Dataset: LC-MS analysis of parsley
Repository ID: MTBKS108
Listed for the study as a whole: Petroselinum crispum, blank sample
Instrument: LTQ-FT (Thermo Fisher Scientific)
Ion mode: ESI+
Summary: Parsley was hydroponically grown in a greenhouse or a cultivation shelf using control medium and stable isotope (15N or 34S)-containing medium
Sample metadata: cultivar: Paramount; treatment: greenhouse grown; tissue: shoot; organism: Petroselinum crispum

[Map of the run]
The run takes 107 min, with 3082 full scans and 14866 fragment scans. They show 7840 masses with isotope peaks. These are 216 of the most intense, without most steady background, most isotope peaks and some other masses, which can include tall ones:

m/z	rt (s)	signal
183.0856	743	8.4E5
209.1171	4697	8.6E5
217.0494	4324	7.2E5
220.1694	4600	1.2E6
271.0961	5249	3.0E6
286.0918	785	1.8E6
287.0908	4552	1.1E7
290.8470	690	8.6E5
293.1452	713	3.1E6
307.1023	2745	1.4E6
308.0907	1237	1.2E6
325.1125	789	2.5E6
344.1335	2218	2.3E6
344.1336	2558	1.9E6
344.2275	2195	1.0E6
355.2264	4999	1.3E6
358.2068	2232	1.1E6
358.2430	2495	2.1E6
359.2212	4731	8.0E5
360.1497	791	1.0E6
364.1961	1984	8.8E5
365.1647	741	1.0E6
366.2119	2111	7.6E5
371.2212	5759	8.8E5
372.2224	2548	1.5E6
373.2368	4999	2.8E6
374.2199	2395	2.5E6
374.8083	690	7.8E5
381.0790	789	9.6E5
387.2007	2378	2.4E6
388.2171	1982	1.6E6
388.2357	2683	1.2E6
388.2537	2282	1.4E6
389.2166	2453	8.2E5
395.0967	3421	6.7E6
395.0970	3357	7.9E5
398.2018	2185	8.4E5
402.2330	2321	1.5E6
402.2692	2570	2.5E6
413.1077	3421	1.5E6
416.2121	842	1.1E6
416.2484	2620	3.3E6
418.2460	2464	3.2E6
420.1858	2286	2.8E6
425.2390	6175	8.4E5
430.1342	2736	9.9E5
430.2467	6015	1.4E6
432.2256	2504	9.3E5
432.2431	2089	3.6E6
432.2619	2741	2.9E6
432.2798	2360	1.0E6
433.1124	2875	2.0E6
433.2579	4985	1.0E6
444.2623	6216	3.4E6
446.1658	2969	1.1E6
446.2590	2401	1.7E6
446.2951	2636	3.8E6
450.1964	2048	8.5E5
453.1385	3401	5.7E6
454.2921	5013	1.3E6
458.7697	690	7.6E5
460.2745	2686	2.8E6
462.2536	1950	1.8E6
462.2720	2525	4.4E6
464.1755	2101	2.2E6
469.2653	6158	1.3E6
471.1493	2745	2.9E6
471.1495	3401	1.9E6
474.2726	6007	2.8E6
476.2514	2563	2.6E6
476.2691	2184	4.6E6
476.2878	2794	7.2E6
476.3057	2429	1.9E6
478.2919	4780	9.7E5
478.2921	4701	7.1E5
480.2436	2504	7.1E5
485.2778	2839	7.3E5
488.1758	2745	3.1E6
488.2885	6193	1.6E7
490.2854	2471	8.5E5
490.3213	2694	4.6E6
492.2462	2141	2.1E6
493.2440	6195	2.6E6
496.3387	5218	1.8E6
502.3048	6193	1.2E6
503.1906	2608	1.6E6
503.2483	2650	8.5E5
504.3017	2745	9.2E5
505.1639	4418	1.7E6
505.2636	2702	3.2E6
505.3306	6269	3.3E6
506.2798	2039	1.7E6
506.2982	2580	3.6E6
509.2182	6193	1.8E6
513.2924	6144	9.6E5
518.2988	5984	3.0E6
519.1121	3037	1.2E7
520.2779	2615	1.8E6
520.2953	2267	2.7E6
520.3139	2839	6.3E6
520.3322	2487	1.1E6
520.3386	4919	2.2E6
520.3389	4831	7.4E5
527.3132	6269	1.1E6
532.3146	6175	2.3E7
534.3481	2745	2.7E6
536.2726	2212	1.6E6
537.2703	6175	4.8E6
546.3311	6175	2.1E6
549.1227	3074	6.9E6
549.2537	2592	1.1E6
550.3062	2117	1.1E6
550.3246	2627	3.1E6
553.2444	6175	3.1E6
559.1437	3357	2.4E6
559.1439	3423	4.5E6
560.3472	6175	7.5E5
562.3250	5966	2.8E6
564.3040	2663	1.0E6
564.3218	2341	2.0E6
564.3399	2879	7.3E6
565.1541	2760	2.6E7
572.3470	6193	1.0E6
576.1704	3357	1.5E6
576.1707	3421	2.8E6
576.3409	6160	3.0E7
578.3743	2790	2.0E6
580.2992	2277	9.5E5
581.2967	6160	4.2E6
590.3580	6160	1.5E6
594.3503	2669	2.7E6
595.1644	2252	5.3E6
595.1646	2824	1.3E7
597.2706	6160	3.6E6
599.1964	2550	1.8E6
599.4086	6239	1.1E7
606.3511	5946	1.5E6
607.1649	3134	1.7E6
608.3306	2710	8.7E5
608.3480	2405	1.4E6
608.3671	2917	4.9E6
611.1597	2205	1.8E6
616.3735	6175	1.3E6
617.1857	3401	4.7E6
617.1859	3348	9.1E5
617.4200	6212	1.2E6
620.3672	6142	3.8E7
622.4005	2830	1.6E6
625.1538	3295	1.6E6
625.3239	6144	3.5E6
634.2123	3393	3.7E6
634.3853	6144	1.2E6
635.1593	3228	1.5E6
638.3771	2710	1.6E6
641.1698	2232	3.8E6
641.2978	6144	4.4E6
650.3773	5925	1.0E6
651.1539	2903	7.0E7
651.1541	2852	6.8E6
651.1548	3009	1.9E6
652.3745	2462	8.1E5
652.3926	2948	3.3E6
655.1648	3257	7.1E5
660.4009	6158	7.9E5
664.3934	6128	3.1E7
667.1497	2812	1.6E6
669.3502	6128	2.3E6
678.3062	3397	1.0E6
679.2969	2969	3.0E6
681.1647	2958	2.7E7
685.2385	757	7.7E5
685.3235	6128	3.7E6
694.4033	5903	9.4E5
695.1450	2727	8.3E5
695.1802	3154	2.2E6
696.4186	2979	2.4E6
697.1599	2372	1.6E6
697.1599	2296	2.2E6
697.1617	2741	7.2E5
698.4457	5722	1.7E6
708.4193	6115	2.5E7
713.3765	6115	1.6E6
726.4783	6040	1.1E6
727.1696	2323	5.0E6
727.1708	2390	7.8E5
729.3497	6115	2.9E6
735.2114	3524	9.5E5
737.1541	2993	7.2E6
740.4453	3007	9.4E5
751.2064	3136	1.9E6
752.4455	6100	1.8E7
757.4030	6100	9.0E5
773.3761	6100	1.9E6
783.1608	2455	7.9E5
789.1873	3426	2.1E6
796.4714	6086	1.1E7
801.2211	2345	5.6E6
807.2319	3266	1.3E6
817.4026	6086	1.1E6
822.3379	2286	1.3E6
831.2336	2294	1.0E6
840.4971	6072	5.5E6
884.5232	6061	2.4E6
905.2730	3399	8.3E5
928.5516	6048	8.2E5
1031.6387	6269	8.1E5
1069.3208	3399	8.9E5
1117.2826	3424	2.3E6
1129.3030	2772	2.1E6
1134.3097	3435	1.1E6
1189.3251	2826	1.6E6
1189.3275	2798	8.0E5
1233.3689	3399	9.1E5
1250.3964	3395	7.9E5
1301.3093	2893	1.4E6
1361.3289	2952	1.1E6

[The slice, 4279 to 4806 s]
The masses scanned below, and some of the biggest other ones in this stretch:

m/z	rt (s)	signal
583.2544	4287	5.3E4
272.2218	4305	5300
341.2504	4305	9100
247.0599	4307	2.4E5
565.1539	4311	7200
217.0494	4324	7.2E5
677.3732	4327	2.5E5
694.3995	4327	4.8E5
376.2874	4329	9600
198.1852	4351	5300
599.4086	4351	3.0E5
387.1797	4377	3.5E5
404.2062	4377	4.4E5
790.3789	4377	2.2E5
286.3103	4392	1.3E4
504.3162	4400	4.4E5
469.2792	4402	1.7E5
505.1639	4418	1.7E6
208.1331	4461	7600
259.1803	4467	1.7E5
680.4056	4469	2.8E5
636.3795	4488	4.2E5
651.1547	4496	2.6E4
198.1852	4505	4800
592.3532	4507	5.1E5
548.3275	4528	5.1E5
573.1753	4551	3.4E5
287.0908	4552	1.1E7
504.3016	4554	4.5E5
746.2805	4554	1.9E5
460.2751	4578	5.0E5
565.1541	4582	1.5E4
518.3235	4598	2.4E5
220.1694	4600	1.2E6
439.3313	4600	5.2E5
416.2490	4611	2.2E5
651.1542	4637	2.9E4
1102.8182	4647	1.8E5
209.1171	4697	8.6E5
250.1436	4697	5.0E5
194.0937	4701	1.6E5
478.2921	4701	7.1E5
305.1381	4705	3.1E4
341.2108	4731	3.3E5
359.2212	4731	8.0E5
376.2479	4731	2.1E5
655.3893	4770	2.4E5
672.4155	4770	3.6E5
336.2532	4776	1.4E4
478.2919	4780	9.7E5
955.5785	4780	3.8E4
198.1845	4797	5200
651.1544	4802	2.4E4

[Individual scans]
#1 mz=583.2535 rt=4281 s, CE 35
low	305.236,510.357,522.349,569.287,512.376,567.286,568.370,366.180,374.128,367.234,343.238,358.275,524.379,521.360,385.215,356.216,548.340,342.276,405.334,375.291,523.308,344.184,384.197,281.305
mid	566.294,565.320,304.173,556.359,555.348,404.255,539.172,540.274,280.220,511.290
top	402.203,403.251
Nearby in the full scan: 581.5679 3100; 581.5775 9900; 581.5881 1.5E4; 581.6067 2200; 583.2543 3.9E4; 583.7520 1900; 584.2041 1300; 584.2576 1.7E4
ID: Formula candidates: C31H37F2N4O3S+ 0.11.

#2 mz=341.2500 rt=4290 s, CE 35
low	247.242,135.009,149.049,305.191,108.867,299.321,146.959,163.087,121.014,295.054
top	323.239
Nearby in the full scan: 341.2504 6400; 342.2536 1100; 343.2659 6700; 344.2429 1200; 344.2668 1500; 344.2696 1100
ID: Mass differences fit H2O to 323.239. Formula candidates: C20H37O2S+ 0.10.

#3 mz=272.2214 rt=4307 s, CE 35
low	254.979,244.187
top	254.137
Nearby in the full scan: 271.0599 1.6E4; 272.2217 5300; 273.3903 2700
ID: Best ion formula, uncertain: C15H30NO3+. A better scan would help confirm this. Much of the strong signal is not assigned to this ion.

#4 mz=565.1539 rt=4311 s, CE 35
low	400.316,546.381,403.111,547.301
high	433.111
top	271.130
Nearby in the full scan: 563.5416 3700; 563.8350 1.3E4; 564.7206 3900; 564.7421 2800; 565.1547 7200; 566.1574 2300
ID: Mass differences fit C5H8O4 to 433.111. Formula candidates: C20H30N4O13P+ 0.09.

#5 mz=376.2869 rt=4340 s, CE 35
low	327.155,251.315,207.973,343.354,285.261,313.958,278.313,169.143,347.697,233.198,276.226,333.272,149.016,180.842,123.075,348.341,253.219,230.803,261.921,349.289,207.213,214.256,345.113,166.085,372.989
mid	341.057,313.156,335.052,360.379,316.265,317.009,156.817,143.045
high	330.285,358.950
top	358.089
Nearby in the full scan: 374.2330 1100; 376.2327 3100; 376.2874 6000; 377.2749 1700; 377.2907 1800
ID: Mass differences fit C2H4O2 to 316.265.

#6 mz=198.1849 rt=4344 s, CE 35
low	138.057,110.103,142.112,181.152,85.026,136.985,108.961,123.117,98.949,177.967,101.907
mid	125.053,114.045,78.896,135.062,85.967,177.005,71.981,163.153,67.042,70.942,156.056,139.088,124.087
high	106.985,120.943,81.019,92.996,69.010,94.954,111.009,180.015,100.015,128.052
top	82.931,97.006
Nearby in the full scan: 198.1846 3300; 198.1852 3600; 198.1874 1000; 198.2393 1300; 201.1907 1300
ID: Best ion formula, uncertain: C12H24NO+. Much of the strong signal is not assigned to this ion. The spectrum may be mixed.

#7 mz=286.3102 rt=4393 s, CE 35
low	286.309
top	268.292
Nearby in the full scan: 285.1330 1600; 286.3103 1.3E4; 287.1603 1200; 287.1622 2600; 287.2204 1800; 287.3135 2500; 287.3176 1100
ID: Best ion formula, uncertain: C18H40NO+. Much of the strong signal is not assigned to this ion.

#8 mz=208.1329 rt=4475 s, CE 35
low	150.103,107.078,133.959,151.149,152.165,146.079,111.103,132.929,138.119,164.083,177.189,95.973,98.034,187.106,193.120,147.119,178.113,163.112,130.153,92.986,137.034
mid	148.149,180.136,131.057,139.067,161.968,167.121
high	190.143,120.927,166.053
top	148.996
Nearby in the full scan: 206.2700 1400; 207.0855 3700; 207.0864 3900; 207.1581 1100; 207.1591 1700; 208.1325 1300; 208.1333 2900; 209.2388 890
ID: Best ion formula, uncertain: C12H18NO2+. Much of the strong signal is not assigned to this ion.

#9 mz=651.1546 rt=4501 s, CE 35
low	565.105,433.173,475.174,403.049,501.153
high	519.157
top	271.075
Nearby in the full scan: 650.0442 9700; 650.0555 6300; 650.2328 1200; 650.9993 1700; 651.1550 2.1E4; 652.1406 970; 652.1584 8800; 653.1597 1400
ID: Formula candidates: C23H32N4O16P+ 0.14.

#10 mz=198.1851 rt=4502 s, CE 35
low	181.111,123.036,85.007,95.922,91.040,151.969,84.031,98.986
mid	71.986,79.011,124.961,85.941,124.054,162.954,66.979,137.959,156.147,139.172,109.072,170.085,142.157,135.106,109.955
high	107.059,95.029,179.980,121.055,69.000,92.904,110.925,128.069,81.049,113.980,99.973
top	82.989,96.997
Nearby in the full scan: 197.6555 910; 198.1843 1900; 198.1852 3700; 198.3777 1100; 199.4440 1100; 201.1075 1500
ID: Best ion formula, uncertain: C12H24NO+. Much of the strong signal is not assigned to this ion. The spectrum may be mixed.

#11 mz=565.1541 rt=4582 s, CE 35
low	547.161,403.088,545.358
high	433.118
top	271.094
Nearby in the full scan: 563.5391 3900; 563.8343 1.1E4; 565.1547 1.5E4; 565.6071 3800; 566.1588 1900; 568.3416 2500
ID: Formula candidates: C19H34O17P+ 0.10.

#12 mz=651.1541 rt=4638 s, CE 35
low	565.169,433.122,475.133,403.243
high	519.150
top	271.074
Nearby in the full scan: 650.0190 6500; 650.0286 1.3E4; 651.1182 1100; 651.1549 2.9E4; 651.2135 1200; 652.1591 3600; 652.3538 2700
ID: Formula candidates: C21H37N2O17P2+ 0.10.

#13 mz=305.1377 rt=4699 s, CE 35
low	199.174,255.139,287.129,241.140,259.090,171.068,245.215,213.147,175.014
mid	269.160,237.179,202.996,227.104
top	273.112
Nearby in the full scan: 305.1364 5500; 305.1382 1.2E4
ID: Best ion formula, uncertain: C17H21O5+. (p = 0.68).
Peak assignments:
287.129 C17H19O4+
273.112 C16H17O4+

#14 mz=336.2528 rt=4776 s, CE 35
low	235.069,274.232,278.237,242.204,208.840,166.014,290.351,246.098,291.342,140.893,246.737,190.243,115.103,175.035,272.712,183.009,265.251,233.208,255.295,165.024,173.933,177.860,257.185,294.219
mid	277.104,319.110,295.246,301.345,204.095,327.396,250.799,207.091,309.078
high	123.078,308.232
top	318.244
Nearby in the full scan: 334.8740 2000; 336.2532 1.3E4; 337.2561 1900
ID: Best ion formula, uncertain: C20H34NO3+. Much of the strong signal is not assigned to this ion.

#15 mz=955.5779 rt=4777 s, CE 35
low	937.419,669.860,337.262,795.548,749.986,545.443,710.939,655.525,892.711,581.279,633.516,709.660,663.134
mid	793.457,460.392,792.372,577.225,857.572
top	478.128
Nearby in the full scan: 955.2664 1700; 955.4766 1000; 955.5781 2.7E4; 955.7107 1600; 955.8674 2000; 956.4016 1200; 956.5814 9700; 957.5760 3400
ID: Best ion formula, uncertain: C46H89N2O14P2+. This ion alone may not settle the call.

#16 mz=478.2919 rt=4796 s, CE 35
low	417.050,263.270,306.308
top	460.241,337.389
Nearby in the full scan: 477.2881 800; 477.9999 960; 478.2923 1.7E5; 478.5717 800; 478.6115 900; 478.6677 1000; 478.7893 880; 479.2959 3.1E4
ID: Best ion formula, uncertain: C23H45NO7P+. A better scan would help confirm this. Much of the strong signal is not assigned to this ion.

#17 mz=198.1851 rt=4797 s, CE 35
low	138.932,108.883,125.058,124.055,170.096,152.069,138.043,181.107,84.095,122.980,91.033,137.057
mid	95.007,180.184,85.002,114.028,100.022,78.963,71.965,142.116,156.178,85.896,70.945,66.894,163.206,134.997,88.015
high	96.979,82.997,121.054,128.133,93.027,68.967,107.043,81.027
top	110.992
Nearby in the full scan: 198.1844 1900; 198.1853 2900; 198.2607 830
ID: Best ion formula, uncertain: C12H24NO+. Much of the strong signal is not assigned to this ion.

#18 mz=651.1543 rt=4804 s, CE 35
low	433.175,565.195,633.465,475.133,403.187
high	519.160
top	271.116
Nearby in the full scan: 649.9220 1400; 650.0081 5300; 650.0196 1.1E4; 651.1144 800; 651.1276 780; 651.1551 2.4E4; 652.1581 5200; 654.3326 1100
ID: The ion is C29H31O17+. A better scan would help confirm this.

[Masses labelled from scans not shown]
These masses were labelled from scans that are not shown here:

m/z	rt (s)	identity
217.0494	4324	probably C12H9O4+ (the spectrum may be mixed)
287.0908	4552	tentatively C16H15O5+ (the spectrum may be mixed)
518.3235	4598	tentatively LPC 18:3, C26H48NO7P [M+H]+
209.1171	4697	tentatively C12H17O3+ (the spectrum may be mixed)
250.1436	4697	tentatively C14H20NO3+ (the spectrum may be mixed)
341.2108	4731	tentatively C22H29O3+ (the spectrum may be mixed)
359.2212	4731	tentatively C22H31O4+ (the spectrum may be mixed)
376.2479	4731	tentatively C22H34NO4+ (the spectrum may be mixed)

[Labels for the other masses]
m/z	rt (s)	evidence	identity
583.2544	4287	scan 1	unknown
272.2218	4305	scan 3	tentatively C15H30NO3+ (the spectrum may be mixed)
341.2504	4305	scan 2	unknown
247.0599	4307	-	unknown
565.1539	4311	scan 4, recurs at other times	unknown (perhaps background, or a peak's tail)
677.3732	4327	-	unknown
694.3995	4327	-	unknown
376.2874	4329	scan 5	unknown
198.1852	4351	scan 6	tentatively C12H24NO+ (the spectrum may be mixed)
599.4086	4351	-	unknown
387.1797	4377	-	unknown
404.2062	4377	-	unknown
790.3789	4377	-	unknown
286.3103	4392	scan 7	tentatively C18H40NO+ (the spectrum may be mixed)
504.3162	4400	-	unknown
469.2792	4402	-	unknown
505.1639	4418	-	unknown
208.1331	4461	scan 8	tentatively C12H18NO2+ (the spectrum may be mixed)
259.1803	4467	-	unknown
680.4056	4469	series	probably an ethoxylated polymer, one of a series with steps of C2H4O
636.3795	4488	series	probably an ethoxylated polymer, one of a series with steps of C2H4O
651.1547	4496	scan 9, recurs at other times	unknown (perhaps background, or a peak's tail)
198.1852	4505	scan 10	tentatively C12H24NO+ (the spectrum may be mixed)
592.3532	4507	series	probably an ethoxylated polymer, one of a series with steps of C2H4O
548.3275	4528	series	probably an ethoxylated polymer, one of a series with steps of C2H4O
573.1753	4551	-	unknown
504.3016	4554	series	probably an ethoxylated polymer, one of a series with steps of C2H4O
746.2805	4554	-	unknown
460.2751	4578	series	probably an ethoxylated polymer, one of a series with steps of C2H4O
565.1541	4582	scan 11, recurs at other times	unknown (perhaps background, or a peak's tail)
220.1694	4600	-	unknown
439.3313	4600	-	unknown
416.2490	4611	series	probably an ethoxylated polymer, one of a series with steps of C2H4O
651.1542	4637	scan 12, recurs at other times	unknown (perhaps background, or a peak's tail)
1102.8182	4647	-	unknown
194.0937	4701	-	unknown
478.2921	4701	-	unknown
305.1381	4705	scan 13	tentatively C17H21O5+
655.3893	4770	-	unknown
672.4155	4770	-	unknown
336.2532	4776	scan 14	tentatively C20H34NO3+ (the spectrum may be mixed)
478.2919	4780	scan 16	tentatively C23H45NO7P+ (the spectrum may be mixed)
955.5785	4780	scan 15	tentatively C46H89N2O14P2+
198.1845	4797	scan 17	tentatively C12H24NO+ (the spectrum may be mixed)
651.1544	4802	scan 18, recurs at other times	probably C29H31O17+ (perhaps background, or a peak's tail)